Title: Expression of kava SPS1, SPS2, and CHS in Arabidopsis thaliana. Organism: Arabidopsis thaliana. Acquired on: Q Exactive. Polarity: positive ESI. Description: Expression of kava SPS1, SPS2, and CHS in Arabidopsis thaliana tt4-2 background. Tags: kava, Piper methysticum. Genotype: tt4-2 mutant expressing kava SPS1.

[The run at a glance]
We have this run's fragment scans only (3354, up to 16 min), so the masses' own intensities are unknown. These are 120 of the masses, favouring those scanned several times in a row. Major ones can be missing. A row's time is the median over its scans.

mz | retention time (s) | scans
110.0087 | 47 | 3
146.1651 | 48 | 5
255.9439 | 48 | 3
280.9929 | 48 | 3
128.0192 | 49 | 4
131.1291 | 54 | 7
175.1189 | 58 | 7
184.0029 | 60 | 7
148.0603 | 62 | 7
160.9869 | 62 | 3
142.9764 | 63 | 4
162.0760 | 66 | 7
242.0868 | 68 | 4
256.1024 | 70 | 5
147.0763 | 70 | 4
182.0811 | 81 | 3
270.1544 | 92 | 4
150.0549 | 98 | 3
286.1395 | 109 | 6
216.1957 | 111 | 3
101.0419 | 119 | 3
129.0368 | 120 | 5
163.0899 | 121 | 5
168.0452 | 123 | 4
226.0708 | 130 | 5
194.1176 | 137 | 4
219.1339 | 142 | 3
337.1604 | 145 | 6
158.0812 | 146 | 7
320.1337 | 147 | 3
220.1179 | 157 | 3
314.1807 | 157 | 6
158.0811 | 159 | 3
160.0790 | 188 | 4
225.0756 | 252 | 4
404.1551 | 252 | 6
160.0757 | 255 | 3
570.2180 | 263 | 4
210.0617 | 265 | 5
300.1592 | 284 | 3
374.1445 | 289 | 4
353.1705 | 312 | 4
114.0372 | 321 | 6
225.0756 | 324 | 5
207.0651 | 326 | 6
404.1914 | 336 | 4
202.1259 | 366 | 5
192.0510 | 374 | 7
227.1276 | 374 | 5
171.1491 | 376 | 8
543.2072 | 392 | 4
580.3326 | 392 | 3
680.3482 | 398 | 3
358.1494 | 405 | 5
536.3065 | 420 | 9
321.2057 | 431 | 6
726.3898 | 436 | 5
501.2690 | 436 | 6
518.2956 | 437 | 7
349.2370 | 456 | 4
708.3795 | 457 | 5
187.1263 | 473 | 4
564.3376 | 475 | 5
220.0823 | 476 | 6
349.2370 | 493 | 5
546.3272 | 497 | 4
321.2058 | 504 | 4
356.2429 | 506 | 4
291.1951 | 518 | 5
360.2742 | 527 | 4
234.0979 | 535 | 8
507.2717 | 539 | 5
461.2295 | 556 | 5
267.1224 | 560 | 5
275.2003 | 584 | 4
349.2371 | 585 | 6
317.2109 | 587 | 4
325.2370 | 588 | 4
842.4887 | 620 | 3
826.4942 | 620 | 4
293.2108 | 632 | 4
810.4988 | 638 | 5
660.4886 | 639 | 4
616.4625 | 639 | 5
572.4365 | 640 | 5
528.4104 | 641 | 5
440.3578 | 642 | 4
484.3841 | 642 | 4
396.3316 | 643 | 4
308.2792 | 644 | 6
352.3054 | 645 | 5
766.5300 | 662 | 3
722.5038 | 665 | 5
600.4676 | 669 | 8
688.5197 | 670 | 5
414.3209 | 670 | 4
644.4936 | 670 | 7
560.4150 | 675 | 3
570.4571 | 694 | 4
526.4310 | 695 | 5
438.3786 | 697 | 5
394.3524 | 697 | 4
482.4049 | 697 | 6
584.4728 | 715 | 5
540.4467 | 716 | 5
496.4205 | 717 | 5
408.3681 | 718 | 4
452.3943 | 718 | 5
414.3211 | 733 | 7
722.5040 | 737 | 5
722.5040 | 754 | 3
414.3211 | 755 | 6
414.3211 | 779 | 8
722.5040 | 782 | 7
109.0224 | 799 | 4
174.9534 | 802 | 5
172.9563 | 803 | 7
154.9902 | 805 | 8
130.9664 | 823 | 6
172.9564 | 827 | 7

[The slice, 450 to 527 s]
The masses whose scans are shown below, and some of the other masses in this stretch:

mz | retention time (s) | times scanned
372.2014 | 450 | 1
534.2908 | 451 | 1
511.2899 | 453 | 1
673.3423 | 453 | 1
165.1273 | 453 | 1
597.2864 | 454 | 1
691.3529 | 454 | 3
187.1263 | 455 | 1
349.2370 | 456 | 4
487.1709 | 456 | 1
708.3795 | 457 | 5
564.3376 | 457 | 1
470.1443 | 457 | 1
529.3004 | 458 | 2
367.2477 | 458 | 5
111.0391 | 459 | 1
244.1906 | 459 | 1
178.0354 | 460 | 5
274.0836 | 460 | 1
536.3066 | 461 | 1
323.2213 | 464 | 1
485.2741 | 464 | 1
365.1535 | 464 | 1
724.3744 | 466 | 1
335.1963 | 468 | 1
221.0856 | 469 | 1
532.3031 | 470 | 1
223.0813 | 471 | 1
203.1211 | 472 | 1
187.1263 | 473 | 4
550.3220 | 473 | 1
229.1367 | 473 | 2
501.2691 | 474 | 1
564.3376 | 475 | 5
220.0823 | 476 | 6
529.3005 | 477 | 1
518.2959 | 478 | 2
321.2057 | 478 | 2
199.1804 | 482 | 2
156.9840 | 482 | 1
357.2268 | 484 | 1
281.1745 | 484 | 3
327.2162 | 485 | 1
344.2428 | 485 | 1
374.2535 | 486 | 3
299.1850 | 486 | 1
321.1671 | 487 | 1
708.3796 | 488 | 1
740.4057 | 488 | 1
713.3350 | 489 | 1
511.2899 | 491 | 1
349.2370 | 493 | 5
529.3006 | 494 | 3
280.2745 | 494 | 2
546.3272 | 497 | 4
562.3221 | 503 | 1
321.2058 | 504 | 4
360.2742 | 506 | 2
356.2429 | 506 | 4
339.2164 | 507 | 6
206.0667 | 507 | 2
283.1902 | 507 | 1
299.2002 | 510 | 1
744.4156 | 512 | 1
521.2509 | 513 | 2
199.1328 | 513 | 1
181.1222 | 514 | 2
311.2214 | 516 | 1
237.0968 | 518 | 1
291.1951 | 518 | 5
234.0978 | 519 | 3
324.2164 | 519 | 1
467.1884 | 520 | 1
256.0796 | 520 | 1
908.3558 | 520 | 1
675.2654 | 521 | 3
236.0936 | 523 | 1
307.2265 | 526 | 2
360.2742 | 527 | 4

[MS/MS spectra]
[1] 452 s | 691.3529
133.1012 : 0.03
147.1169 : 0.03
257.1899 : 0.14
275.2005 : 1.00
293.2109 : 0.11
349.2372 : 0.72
Tentatively CCC=CCC1C(=O)C=CC1CCCCCCCC(=O)OC(CO)COC1OC(COC2OC(CO)C(O)C(O)C2O)C(O)C(O)C1O or a related isomer (C33H54O15, [M+H]+). Estimated probability 0.51. Class: Fatty Acyls.
Peaks: 257.1899 = C18H25O+ | 275.2005 = C18H27O2+ | 293.2109 = C18H29O3+ | 349.2372 = C21H33O4+

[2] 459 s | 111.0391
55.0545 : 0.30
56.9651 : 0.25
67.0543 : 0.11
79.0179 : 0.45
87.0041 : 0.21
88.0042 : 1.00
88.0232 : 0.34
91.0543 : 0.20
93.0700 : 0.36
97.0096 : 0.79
Unknown.

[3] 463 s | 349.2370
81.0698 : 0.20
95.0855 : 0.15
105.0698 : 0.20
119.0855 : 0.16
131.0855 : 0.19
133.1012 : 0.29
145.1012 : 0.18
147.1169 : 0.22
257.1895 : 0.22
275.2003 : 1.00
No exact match. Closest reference: FA 18:2;O3 ([M+H-2H2O]+ 293.2111), shifted by +56.0262 (+C3H4O). (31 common, 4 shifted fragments) That gives C21H33O4+. The scaffold is a hypothesis.
Peaks: 81.0698 = C6H9+ | 95.0855 = C7H11+ | 105.0698 = C8H9+ | 119.0855 = C9H11+ | 131.0855 = C10H11+ | 133.1012 = C10H13+ | 145.1012 = C11H13+ | 147.1169 = C11H15+ | 257.1895 = C18H25O+ (C3H8O3 lost) | 275.2003 = C18H27O2+ (C3H6O2 lost)

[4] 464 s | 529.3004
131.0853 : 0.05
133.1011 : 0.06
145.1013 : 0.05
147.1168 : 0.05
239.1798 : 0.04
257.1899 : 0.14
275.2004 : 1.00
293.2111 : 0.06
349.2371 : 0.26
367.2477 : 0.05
C27H45O10+; most likely C27H44O10 as [M+H]+. No structure assigned. Estimated probability 0.97. Class: Fatty Acyls.
Peaks: 131.0853 = C10H11+ | 133.1011 = C10H13+ | 145.1013 = C11H13+ | 147.1168 = C11H15+ | 239.1798 = C18H23+ | 257.1899 = C18H25O+ | 275.2004 = C18H27O2+ | 293.2111 = C18H29O3+ | 349.2371 = C21H33O4+ | 367.2477 = C21H35O5+

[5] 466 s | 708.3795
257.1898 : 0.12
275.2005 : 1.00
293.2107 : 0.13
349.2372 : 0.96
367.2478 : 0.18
This mass peaks at the same time as that of scan 1, and together they fit one molecule, C33H54O15, as [M+H]+ there and [M+NH4]+ here. That would make the ion C33H58NO15+.
Peaks: 257.1898 = C18H25O+ | 275.2005 = C18H27O2+ | 293.2107 = C18H29O3+ | 349.2372 = C21H33O4+ | 367.2478 = C21H35O5+
Chance of each structure for C33H54O15 [M+NH4]+: CCC=CCC1C(=O)C=CC1CCCCCCCC(=O)OC(CO)COC1OC(COC2OC(CO)C(O)C(O)C2O)C(O)C(O)C1O, p=0.11 | CCC=CCC1C(=O)C=CC1CCCCCCCC(=O)OCC(O)COC1OC(COC2OC(CO)C(O)C(O)C2O)C(O)C(O)C1O (in silico), p=0.04 | none of these, p=0.85

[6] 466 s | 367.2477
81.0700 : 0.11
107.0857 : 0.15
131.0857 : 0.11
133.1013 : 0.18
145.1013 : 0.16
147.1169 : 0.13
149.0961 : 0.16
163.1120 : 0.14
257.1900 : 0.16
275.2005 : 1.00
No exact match. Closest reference: FA 18:2;O3 ([M+H-H2O]+ 311.2217), shifted by +56.0262 (+C3H4O). 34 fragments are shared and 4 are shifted. That gives C21H35O5+. The link is tentative.
Peaks: 81.0700 = C6H9+ | 107.0857 = C8H11+ | 131.0857 = C10H11+ | 133.1013 = C10H13+ | 145.1013 = C11H13+ | 147.1169 = C11H15+ | 149.0961 = C10H13O+ | 163.1120 = C11H15O+ | 257.1900 = C18H25O+ | 275.2005 = C18H27O2+ (C3H8O3 lost)

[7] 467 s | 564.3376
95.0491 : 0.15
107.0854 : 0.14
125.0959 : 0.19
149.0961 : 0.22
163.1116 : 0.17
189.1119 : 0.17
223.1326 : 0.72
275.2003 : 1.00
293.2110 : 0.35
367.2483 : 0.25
C27H50NO11+; most likely C27H46O11 as [M+NH4]+. No structure assigned. Estimated probability 0.99.
Peaks: 95.0491 = C6H7O+ | 107.0854 = C8H11+ | 125.0959 = C8H13O+ | 149.0961 = C10H13O+ | 163.1116 = C11H15O+ | 189.1119 = C9H17O4+ | 223.1326 = C13H19O3+ | 275.2003 = C18H27O2+ | 293.2110 = C18H29O3+ | 367.2483 = C21H35O5+

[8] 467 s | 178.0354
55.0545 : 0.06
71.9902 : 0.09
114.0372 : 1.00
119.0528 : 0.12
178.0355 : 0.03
Level 2: sulforaphane | C6H11NOS2 | [M+H]+ | CS(=O)CCCCN=C=S.
Peaks: 55.0545 = C4H7+ | 71.9902 = C2H2NS+ | 114.0372 = C5H8NS+ from *CCCCN=C=S | 119.0528 = C5H11OS+ from *CCCCS(C)=O | 178.0355 = precursor

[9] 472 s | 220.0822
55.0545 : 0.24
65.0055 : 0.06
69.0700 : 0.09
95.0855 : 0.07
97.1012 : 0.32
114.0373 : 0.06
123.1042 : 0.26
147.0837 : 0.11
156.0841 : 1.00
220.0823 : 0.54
[M+H]+, C9H17NOS2, CS(=O)CCCCCCCN=C=S, 7-Methylsulfinylheptyl isothiocyanate [level 2]. Class: Organosulfur compounds / Sulfoxides.
Peaks: 55.0545 = C4H7+ | 65.0055 = CH5OS+ | 69.0700 = C5H9+ | 95.0855 = C7H11+ | 97.1012 = C7H13+ | 114.0373 = C5H8NS+ from *CCCCN=C=S | 147.0837 = C7H15OS+ from *CCCCCCS(C)=O | 156.0841 = C8H14NS+ from *CCCCCCCN=C=S | 220.0823 = precursor

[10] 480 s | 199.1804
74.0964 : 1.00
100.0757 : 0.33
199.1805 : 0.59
C11H23N2O+; most likely C11H22N2O as [M+H]+. No structure assigned. Estimated probability 0.96.
Peaks: 74.0964 = C4H12N+ | 100.0757 = C5H10NO+ (C6H13N lost) | 199.1805 = precursor
Chance of each structure for C11H22N2O [M+H]+: 3-cyclohexyl-1,1-diethylurea, CCN(CC)C(=O)NC1CCCCC1, p=0.20 | none of these, p=0.80

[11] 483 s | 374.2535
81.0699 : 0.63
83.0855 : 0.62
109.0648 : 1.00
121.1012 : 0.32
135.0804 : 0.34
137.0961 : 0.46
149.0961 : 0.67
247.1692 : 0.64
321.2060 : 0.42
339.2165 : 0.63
Tentatively the lipid MG 16:3;O2 (C19H32O6, [M+NH4]+). Estimated probability 0.71.
Peaks: 81.0699 = C6H9+ | 83.0855 = C6H11+ | 109.0648 = C7H9O+ | 121.1012 = C9H13+ | 135.0804 = C9H11O+ | 137.0961 = C9H13O+ | 149.0961 = C10H13O+ | 247.1692 = C16H23O2+ | 321.2060 = C19H29O4+ (2 H2O + NH3 lost) | 339.2165 = C19H31O5+ (H2O + NH3 lost)

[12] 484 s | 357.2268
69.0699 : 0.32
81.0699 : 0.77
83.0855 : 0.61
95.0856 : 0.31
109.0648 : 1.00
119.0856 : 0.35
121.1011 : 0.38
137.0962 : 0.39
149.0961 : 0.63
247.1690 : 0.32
Appears at about the same time as scan 11, and together they fit one molecule, C19H32O6, as [M+NH4]+ there and [M+H]+ here. So this ion is probably C19H33O6+.
Peaks: 69.0699 = C5H9+ | 81.0699 = C6H9+ | 83.0855 = C6H11+ | 95.0856 = C7H11+ | 109.0648 = C7H9O+ | 119.0856 = C9H11+ | 121.1011 = C9H13+ | 137.0962 = C9H13O+ | 149.0961 = C10H13O+ | 247.1690 = C16H23O2+

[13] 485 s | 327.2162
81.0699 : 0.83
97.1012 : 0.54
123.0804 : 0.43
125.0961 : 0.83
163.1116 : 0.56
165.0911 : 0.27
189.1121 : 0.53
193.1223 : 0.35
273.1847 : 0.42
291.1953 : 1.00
C18H31O5+; most likely C18H30O5 as [M+H]+. No structure assigned. Estimated probability 0.76.
Peaks: 81.0699 = C6H9+ | 97.1012 = C7H13+ | 123.0804 = C8H11O+ | 125.0961 = C8H13O+ | 163.1116 = C11H15O+ | 165.0911 = C10H13O2+ | 189.1121 = C9H17O4+ | 193.1223 = C12H17O2+ | 273.1847 = C18H25O2+ (3 H2O lost) | 291.1953 = C18H27O3+ (2 H2O lost)

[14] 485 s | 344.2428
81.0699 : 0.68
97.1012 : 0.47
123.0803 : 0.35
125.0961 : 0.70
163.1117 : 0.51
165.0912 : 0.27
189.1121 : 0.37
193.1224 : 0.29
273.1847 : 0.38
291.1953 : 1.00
Elutes with scan 13, and the two masses fit one molecule, C18H30O5, as [M+H]+ there and [M+NH4]+ here. So this ion is probably C18H34NO5+.
Peaks: 81.0699 = C6H9+ | 97.1012 = C7H13+ | 123.0803 = C8H11O+ | 125.0961 = C8H13O+ | 163.1117 = C11H15O+ | 165.0912 = C10H13O2+ | 189.1121 = C9H17O4+ | 273.1847 = C18H25O2+ | 291.1953 = C18H27O3+ (2 H2O + NH3 lost)

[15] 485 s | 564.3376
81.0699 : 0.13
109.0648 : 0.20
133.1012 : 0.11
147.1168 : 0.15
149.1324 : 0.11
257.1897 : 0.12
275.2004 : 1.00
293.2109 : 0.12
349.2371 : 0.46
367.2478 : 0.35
C27H50NO11+; most likely C27H46O11 as [M+NH4]+. No structure assigned. Estimated probability 0.98.
Peaks: 81.0699 = C6H9+ | 109.0648 = C7H9O+ | 133.1012 = C10H13+ | 147.1168 = C11H15+ | 149.1324 = C11H17+ | 257.1897 = C18H25O+ | 275.2004 = C18H27O2+ | 293.2109 = C18H29O3+ | 367.2478 = C21H35O5+

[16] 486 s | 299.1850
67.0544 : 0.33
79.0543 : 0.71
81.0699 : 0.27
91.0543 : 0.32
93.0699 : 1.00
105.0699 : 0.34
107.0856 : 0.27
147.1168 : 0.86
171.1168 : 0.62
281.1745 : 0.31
Ion formula C16H27O5+; adduct and structure open. Estimated probability 0.99.
Peaks: 67.0544 = C5H7+ | 79.0543 = C6H7+ | 81.0699 = C6H9+ | 91.0543 = C7H7+ | 93.0699 = C7H9+ | 105.0699 = C8H9+ | 107.0856 = C8H11+ | 147.1168 = C11H15+ | 171.1168 = C13H15+ | 281.1745 = C16H25O4+ (H2O lost)

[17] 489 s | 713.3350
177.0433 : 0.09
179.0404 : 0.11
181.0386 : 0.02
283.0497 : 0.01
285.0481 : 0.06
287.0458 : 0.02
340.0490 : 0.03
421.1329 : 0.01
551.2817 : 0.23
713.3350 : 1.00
C33H54NaO15+; most likely C33H54O15 as [M+Na]+. No structure assigned. Estimated probability 0.92. Class: Fatty Acyls. This ion alone may not settle the call.
Peaks: 551.2817 = C27H44NaO10+ | 713.3350 = precursor

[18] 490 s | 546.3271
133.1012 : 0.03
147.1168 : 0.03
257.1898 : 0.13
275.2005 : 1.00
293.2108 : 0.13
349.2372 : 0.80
C27H48NO10+; most likely C27H44O10 as [M+NH4]+. No structure assigned. Estimated probability 0.99. Class: Fatty Acyls.
Peaks: 257.1898 = C18H25O+ | 275.2005 = C18H27O2+ | 293.2108 = C18H29O3+ | 349.2372 = C21H33O4+

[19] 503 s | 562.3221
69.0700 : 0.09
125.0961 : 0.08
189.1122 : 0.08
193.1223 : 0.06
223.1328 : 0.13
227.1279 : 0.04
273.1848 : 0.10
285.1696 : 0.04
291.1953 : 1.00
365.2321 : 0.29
C27H48NO11+; most likely C27H44O11 as [M+NH4]+. No structure assigned. Estimated probability 0.92.
Peaks: 69.0700 = C5H9+ | 125.0961 = C8H13O+ | 189.1122 = C9H17O4+ | 193.1223 = C12H17O2+ | 223.1328 = C13H19O3+ | 273.1848 = C18H25O2+ | 285.1696 = C15H25O5+ | 291.1953 = C18H27O3+ | 365.2321 = C21H33O5+

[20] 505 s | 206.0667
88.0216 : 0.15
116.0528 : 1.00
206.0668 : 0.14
C8H16NOS2+; most likely C8H15NOS2 as [M+H]+. No structure assigned. Estimated probability 0.99.
Peaks: 88.0216 = C3H6NS+ | 116.0528 = C5H10NS+ (C3H6OS lost) | 206.0668 = precursor
Chance of each structure for C8H15NOS2 [M+H]+: oxiran-2-ylmethyl N,N-diethylcarbamodithioate, CCN(CC)C(=S)SCC1CO1, p=0.17 | 2-oxopropyl N,N-diethylcarbamodithioate, CCN(CC)C(=S)SCC(C)=O, p=0.09 | none of these, p=0.74

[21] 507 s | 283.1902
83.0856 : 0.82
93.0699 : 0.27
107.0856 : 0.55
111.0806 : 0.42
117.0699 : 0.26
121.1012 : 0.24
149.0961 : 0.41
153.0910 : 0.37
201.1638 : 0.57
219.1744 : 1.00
Ion formula C16H27O4+; adduct and structure open. Estimated probability 0.99.
Peaks: 83.0856 = C6H11+ | 93.0699 = C7H9+ | 107.0856 = C8H11+ | 111.0806 = C7H11O+ | 117.0699 = C9H9+ | 121.1012 = C9H13+ | 149.0961 = C10H13O+ | 153.0910 = C9H13O2+ | 201.1638 = C15H21+ | 219.1744 = C15H23O+ (CH2O2 + H2O lost)

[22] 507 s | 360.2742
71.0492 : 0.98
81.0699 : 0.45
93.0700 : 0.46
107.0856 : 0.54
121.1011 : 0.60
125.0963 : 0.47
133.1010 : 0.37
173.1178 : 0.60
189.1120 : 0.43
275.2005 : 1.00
Ion formula C19H38NO5+; adduct and structure open. Estimated probability 1.00. Class: Fatty Acyls.
Peaks: 71.0492 = C4H7O+ | 81.0699 = C6H9+ | 93.0700 = C7H9+ | 107.0856 = C8H11+ | 121.1011 = C9H13+ | 125.0963 = C8H13O+ | 133.1010 = C10H13+ | 173.1178 = C9H17O3+ | 189.1120 = C9H17O4+ | 275.2005 = C18H27O2+

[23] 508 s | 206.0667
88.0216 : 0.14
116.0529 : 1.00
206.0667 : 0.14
C8H16NOS2+; most likely C8H15NOS2 as [M+H]+. No structure assigned. Estimated probability 0.99.
Peaks: 88.0216 = C3H6NS+ | 116.0529 = C5H10NS+ (C3H6OS lost) | 206.0667 = precursor
Chance of each structure for C8H15NOS2 [M+H]+: oxiran-2-ylmethyl N,N-diethylcarbamodithioate, CCN(CC)C(=S)SCC1CO1, p=0.17 | 2-oxopropyl N,N-diethylcarbamodithioate, CCN(CC)C(=S)SCC(C)=O, p=0.09 | none of these, p=0.74

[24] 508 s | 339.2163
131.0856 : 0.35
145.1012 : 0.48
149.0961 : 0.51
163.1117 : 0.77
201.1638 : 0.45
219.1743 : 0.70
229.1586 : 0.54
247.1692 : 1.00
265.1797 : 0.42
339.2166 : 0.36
Ion formula C19H31O5+; adduct and structure open. Estimated probability 1.00.
Peaks: 131.0856 = C10H11+ | 145.1012 = C11H13+ | 149.0961 = C10H13O+ | 163.1117 = C11H15O+ | 201.1638 = C15H21+ | 219.1743 = C15H23O+ | 229.1586 = C16H21O+ | 247.1692 = C16H23O2+ (C3H8O3 lost) | 265.1797 = C16H25O3+ (C3H6O2 lost) | 339.2166 = precursor

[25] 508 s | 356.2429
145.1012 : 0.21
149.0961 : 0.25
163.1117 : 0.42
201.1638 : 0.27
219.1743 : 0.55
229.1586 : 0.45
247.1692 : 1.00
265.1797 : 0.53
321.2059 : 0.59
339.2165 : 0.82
C19H34NO5+; most likely C19H30O5 as [M+NH4]+. No structure assigned. Estimated probability 0.98.
Peaks: 145.1012 = C11H13+ | 149.0961 = C10H13O+ | 163.1117 = C11H15O+ | 219.1743 = C15H23O+ | 229.1586 = C16H21O+ | 247.1692 = C16H23O2+ | 265.1797 = C16H25O3+ (C3H9NO2 lost) | 321.2059 = C19H29O4+ (H2O + NH3 lost) | 339.2165 = C19H31O5+ (NH3 lost)
Chance of each structure for C19H30O5 [M+NH4]+: CCC=CCC1C(=O)C=CC1CCCCCC(=O)OCC(O)CO (in silico), p=0.13 | none of these, p=0.87

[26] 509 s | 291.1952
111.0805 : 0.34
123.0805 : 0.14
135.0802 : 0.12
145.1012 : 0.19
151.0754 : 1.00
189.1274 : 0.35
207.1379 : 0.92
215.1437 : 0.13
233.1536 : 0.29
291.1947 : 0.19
Ion formula C18H27O3+; adduct and structure open. Estimated probability 0.99.
Peaks: 111.0805 = C7H11O+ | 123.0805 = C8H11O+ | 135.0802 = C9H11O+ | 145.1012 = C11H13+ | 151.0754 = C9H11O2+ | 189.1274 = C13H17O+ | 207.1379 = C13H19O2+ (C5H8O lost) | 215.1437 = C15H19O+ (C3H8O2 lost) | 233.1536 = C15H21O2+ (C3H6O lost) | 291.1947 = precursor

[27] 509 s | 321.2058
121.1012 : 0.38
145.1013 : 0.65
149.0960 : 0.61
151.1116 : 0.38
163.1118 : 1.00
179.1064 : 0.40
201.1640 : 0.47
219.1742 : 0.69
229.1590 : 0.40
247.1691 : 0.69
Appears at about the same time as scan 25, and together they fit one molecule, C19H30O5, as [M+NH4]+ there and [M+H-H2O]+ here. So this ion is probably C19H29O4+.
Peaks: 121.1012 = C9H13+ | 145.1013 = C11H13+ | 149.0960 = C10H13O+ | 151.1116 = C10H15O+ | 163.1118 = C11H15O+ | 179.1064 = C11H15O2+ | 201.1640 = C15H21+ | 219.1742 = C15H23O+ | 229.1590 = C16H21O+ (C3H8O3 lost) | 247.1691 = C16H23O2+ (C3H6O2 lost)

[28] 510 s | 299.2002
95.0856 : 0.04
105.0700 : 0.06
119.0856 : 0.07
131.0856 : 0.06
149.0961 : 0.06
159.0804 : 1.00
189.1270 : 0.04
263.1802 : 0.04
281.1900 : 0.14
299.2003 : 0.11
Ion formula C20H27O2+; adduct and structure open. Estimated probability 1.00.
Peaks: 95.0856 = C7H11+ | 105.0700 = C8H9+ | 119.0856 = C9H11+ | 131.0856 = C10H11+ | 149.0961 = C10H13O+ | 159.0804 = C11H11O+ | 281.1900 = C20H25O+ (H2O lost) | 299.2003 = precursor

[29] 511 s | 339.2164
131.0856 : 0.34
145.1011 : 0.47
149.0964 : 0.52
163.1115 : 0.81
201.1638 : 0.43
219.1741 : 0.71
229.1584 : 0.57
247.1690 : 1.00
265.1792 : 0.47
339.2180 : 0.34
Ion formula C19H31O5+; adduct and structure open. Estimated probability 1.00.
Peaks: 131.0856 = C10H11+ | 145.1011 = C11H13+ | 149.0964 = C10H13O+ | 163.1115 = C11H15O+ | 201.1638 = C15H21+ | 219.1741 = C15H23O+ | 229.1584 = C16H21O+ | 247.1690 = C16H23O2+ (C3H8O3 lost) | 265.1792 = C16H25O3+ (C3H6O2 lost) | 339.2180 = precursor

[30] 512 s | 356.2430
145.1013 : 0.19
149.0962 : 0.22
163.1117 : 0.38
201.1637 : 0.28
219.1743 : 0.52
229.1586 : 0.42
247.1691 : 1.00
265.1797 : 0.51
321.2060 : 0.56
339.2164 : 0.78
C19H34NO5+; most likely C19H30O5 as [M+NH4]+. No structure assigned. Estimated probability 0.98.
Peaks: 145.1013 = C11H13+ | 149.0962 = C10H13O+ | 163.1117 = C11H15O+ | 219.1743 = C15H23O+ | 229.1586 = C16H21O+ | 247.1691 = C16H23O2+ | 265.1797 = C16H25O3+ (C3H9NO2 lost) | 321.2060 = C19H29O4+ (H2O + NH3 lost) | 339.2164 = C19H31O5+ (NH3 lost)
Chance of each structure for C19H30O5 [M+NH4]+: CCC=CCC1C(=O)C=CC1CCCCCC(=O)OCC(O)CO (in silico), p=0.13 | none of these, p=0.87

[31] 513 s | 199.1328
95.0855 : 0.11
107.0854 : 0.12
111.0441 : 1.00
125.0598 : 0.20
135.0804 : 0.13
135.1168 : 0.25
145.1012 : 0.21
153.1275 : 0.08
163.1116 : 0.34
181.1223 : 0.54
Ion formula C11H19O3+; adduct and structure open. Estimated probability 1.00.
Peaks: 95.0855 = C7H11+ | 107.0854 = C8H11+ (C3H8O3 lost) | 111.0441 = C6H7O2+ (C5H12O lost) | 125.0598 = C7H9O2+ (C4H10O lost) | 135.0804 = C9H11O+ | 135.1168 = C10H15+ (CH2O2 + H2O lost) | 145.1012 = C11H13+ (3 H2O lost) | 153.1275 = C10H17O+ (CH2O2 lost) | 163.1116 = C11H15O+ (2 H2O lost) | 181.1223 = C11H17O2+ (H2O lost)

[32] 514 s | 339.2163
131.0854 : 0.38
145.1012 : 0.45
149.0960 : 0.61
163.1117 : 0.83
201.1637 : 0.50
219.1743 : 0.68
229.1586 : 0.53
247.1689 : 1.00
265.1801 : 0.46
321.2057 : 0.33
Ion formula C19H31O5+; adduct and structure open. Estimated probability 1.00.
Peaks: 131.0854 = C10H11+ | 145.1012 = C11H13+ | 149.0960 = C10H13O+ | 163.1117 = C11H15O+ | 201.1637 = C15H21+ | 219.1743 = C15H23O+ | 229.1586 = C16H21O+ | 247.1689 = C16H23O2+ (C3H8O3 lost) | 265.1801 = C16H25O3+ (C3H6O2 lost) | 321.2057 = C19H29O4+ (H2O lost)

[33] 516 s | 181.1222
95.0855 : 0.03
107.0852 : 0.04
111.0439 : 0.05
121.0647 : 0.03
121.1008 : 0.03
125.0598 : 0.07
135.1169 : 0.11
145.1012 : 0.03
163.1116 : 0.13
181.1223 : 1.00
Tentative: Dihydroactinidiolide (C11H16O2, [M+H]+), CC1(C)CCCC2(C)OC(=O)C=C12, or a close isomer. Compound class: Organoheterocyclic compounds / Benzofurans.
Peaks: 95.0855 = C7H11+ (C4H6O2 lost) | 107.0852 = C8H11+ (C3H6O2 lost) | 111.0439 = C6H7O2+ (C5H10 lost) | 121.0647 = C8H9O+ (C3H8O lost) | 121.1008 = C9H13+ (C2H4O2 lost) | 125.0598 = C7H9O2+ (C4H8 lost) | 135.1169 = C10H15+ (CH2O2 lost) | 145.1012 = C11H13+ (2 H2O lost) | 163.1116 = C11H15O+ (H2O lost) | 181.1223 = precursor

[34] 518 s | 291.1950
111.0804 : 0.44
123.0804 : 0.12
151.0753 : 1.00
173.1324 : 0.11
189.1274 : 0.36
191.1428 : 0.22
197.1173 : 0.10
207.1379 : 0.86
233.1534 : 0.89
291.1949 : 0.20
Ion formula C18H27O3+; adduct and structure open. Estimated probability 0.99.
Peaks: 111.0804 = C7H11O+ | 123.0804 = C8H11O+ | 151.0753 = C9H11O2+ | 173.1324 = C13H17+ | 189.1274 = C13H17O+ | 191.1428 = C13H19O+ | 197.1173 = C11H17O3+ (C7H10 lost) | 207.1379 = C13H19O2+ (C5H8O lost) | 233.1534 = C15H21O2+ (C3H6O lost) | 291.1949 = precursor

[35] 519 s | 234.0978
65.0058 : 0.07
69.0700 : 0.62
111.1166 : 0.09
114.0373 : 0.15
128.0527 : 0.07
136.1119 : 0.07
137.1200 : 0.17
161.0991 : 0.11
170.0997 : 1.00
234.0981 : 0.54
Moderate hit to 1-isothiocyanato-8-methanesulfinyloctane, CS(=O)CCCCCCCCN=C=S; C10H19NOS2 as [M+H]+. The formula is firmer than the structure. Compound class: Organosulfur compounds / Sulfoxides.
Peaks: 114.0373 = C5H8NS+ | 128.0527 = C6H10NS+ | 136.1119 = C9H14N+ | 161.0991 = C8H17OS+ (C2H3NS lost) | 170.0997 = C9H16NS+ (CH4OS lost) | 234.0981 = precursor

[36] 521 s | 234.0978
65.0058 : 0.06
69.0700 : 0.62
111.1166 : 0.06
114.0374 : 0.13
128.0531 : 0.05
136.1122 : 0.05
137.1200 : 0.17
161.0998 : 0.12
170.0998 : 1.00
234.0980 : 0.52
Tentative: 1-isothiocyanato-8-methanesulfinyloctane (C10H19NOS2, [M+H]+), CS(=O)CCCCCCCCN=C=S, or a close isomer. Class: Organosulfur compounds / Sulfoxides.
Peaks: 114.0374 = C5H8NS+ | 128.0531 = C6H10NS+ | 136.1122 = C9H14N+ | 161.0998 = C8H17OS+ (C2H3NS lost) | 170.0998 = C9H16NS+ (CH4OS lost) | 234.0980 = precursor

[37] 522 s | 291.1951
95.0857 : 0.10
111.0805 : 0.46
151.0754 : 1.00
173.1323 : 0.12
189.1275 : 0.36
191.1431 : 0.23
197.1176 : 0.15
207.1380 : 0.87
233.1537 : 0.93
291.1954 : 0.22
Ion formula C18H27O3+; adduct and structure open. Estimated probability 0.99.
Peaks: 95.0857 = C7H11+ | 111.0805 = C7H11O+ | 151.0754 = C9H11O2+ | 173.1323 = C13H17+ | 189.1275 = C13H17O+ | 191.1431 = C13H19O+ | 197.1176 = C11H17O3+ (C7H10 lost) | 207.1380 = C13H19O2+ (C5H8O lost) | 233.1537 = C15H21O2+ (C3H6O lost) | 291.1954 = precursor

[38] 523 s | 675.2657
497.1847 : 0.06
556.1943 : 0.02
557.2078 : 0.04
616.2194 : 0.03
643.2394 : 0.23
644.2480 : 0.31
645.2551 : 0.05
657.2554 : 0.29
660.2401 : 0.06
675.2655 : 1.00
Level 4: C32H39F3N6O5P+.
Peaks: 616.2194 = C31H34F3N3O5P+ (CH5N3 lost) | 643.2394 = C31H35F3N6O4P+ (CH4O lost) | 644.2480 = C31H36F3N6O4P+• | 645.2551 = C31H37F3N6O4P+ (CH2O lost) | 657.2554 = C32H37F3N6O4P+ (H2O lost) | 675.2655 = precursor

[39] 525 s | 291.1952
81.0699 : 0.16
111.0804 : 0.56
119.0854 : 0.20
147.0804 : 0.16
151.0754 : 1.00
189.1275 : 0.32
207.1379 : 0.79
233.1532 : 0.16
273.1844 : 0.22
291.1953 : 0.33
Ion formula C18H27O3+; adduct and structure open. Estimated probability 0.99.
Peaks: 81.0699 = C6H9+ | 111.0804 = C7H11O+ | 119.0854 = C9H11+ | 147.0804 = C10H11O+ | 151.0754 = C9H11O2+ | 189.1275 = C13H17O+ | 207.1379 = C13H19O2+ (C5H8O lost) | 233.1532 = C15H21O2+ (C3H6O lost) | 273.1844 = C18H25O2+ (H2O lost) | 291.1953 = precursor

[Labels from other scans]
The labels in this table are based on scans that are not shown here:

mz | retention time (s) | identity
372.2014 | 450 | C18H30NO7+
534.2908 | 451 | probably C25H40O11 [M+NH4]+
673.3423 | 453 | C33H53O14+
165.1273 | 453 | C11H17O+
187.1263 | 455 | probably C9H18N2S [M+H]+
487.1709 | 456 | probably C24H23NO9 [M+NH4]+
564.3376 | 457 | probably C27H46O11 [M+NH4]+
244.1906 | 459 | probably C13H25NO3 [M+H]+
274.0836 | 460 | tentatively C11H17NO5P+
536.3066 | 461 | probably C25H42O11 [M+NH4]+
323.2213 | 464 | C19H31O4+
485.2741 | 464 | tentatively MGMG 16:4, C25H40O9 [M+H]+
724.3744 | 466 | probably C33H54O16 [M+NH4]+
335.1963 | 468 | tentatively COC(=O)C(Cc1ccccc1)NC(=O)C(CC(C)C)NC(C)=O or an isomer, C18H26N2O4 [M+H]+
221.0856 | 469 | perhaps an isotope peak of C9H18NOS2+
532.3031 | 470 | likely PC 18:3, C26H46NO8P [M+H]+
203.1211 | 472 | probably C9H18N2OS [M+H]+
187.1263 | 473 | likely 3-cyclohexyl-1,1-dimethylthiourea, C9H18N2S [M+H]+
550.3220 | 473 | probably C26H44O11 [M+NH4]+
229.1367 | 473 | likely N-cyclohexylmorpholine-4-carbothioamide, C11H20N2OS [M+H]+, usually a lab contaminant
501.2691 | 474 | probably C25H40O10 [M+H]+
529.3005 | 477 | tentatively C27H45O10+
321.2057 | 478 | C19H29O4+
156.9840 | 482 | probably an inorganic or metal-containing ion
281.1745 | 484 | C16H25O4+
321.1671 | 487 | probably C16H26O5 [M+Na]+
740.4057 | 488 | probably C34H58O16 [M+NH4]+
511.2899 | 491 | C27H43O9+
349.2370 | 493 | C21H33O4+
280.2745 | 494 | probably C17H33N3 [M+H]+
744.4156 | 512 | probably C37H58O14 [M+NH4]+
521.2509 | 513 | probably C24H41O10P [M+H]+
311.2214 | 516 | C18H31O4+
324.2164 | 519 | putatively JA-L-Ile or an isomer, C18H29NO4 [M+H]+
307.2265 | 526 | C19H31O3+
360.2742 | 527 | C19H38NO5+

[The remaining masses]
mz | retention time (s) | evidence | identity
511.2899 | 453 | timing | probably [M+H-2H2O]+ of the molecule that gives 564.3376 (C27H46O11)
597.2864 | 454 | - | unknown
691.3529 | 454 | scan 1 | tentatively CCC=CCC1C(=O)C=CC1CCCCCCCC(=O)OC(CO)COC1OC(COC2OC(CO)C(O)C(O)C2O)C(O)C(O)C1O or an isomer, C33H54O15 [M+H]+
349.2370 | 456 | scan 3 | C21H33O4+
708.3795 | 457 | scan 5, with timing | probably [M+NH4]+ of the molecule that gives 691.3529 (C33H54O15)
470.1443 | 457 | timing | probably [M+H]+ of the molecule that gives 487.1709 (C24H23NO9)
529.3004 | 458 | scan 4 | probably C27H44O10 [M+H]+
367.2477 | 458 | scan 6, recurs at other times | C21H35O5+ (perhaps background, or a peak's tail)
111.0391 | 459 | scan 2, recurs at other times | unknown (perhaps background, or a peak's tail)
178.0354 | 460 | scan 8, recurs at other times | putatively sulforaphane, C6H11NOS2 [M+H]+ (perhaps background, or a peak's tail)
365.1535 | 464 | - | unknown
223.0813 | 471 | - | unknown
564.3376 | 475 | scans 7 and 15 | probably C27H46O11 [M+NH4]+
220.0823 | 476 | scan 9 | putatively 7-Methylsulfinylheptyl isothiocyanate, C9H17NOS2 [M+H]+
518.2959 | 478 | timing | probably [M+NH4]+ of the molecule that gives 501.2691 (C25H40O10)
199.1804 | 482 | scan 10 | probably C11H22N2O [M+H]+
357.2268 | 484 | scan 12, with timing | probably [M+H]+ of the molecule that gives 374.2535 (tentatively MG 16:3;O2)
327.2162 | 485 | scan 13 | probably C18H30O5 [M+H]+
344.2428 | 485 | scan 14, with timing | probably [M+NH4]+ of the molecule that gives 327.2162 (C18H30O5)
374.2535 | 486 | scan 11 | tentatively MG 16:3;O2, C19H32O6 [M+NH4]+
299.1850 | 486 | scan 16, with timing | probably [M+H]+ of the molecule that gives 321.1671 (C16H26O5)
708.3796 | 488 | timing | probably [M+NH4]+ of the molecule that gives 713.3350 (C33H54O15)
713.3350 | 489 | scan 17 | probably C33H54O15 [M+Na]+
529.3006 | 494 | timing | probably [M+H]+ of the molecule that gives 546.3272 (C27H44O10)
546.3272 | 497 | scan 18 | probably C27H44O10 [M+NH4]+
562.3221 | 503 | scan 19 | probably C27H44O11 [M+NH4]+
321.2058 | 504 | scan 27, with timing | probably [M+H-H2O]+ of the molecule that gives 356.2429 (C19H30O5)
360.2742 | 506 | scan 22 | C19H38NO5+
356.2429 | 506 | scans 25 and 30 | probably C19H30O5 [M+NH4]+
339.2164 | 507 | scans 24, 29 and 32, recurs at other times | C19H31O5+ (perhaps background, or a peak's tail)
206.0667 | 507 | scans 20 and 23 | probably C8H15NOS2 [M+H]+
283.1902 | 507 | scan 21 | C16H27O4+
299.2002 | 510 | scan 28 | C20H27O2+
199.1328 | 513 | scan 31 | C11H19O3+
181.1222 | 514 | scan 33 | tentatively Dihydroactinidiolide or an isomer, C11H16O2 [M+H]+
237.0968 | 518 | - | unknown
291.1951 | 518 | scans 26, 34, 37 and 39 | C18H27O3+
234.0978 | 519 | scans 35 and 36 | tentatively 1-isothiocyanato-8-methanesulfinyloctane or an isomer, C10H19NOS2 [M+H]+
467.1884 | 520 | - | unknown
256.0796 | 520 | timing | probably [M+Na]+ of the molecule that gives 234.0978 (tentatively 1-isothiocyanato-8-methanesulfinyloctane or an isomer)
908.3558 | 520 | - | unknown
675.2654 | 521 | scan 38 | C32H39F3N6O5P+
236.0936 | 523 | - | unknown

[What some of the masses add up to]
- At 454 s, 2 masses probably come from one molecule, tentatively CCC=CCC1C(=O)C=CC1CCCCCCCC(=O)OC(CO)COC1OC(COC2OC(CO)C(O)C(O)C2O)C(O)C(O)C1O or an isomer (C33H54O15): 691.3529 [M+H]+ and 708.3795 [M+NH4]+.
- At 456 s, 2 masses probably come from one molecule, C24H23NO9: 487.1709 [M+NH4]+ and 470.1443 [M+H]+.
- At 457 s, 2 masses probably come from one molecule, C27H46O11: 564.3376 [M+NH4]+ and 511.2899 [M+H-2H2O]+.
- At 474 s, 2 masses probably come from one molecule, C25H40O10: 501.2691 [M+H]+ and 518.2959 [M+NH4]+.
- At 485 s, 2 masses probably come from one molecule, C18H30O5: 327.2162 [M+H]+ and 344.2428 [M+NH4]+.
- At 486 s, 2 masses probably come from one molecule, tentatively MG 16:3;O2 (C19H32O6): 374.2535 [M+NH4]+ and 357.2268 [M+H]+.
- At 487 s, 2 masses probably come from one molecule, C16H26O5: 321.1671 [M+Na]+ and 299.1850 [M+H]+.
- At 489 s, 2 masses probably come from one molecule, C33H54O15: 713.3350 [M+Na]+ and 708.3796 [M+NH4]+.
- At 497 s, 2 masses probably come from one molecule, C27H44O10: 546.3272 [M+NH4]+ and 529.3006 [M+H]+.
- At 506 s, 2 masses probably come from one molecule, C19H30O5: 356.2429 [M+NH4]+ and 321.2058 [M+H-H2O]+.
- At 519 s, 2 masses probably come from one molecule, tentatively 1-isothiocyanato-8-methanesulfinyloctane or an isomer (C10H19NOS2): 234.0978 [M+H]+ and 256.0796 [M+Na]+.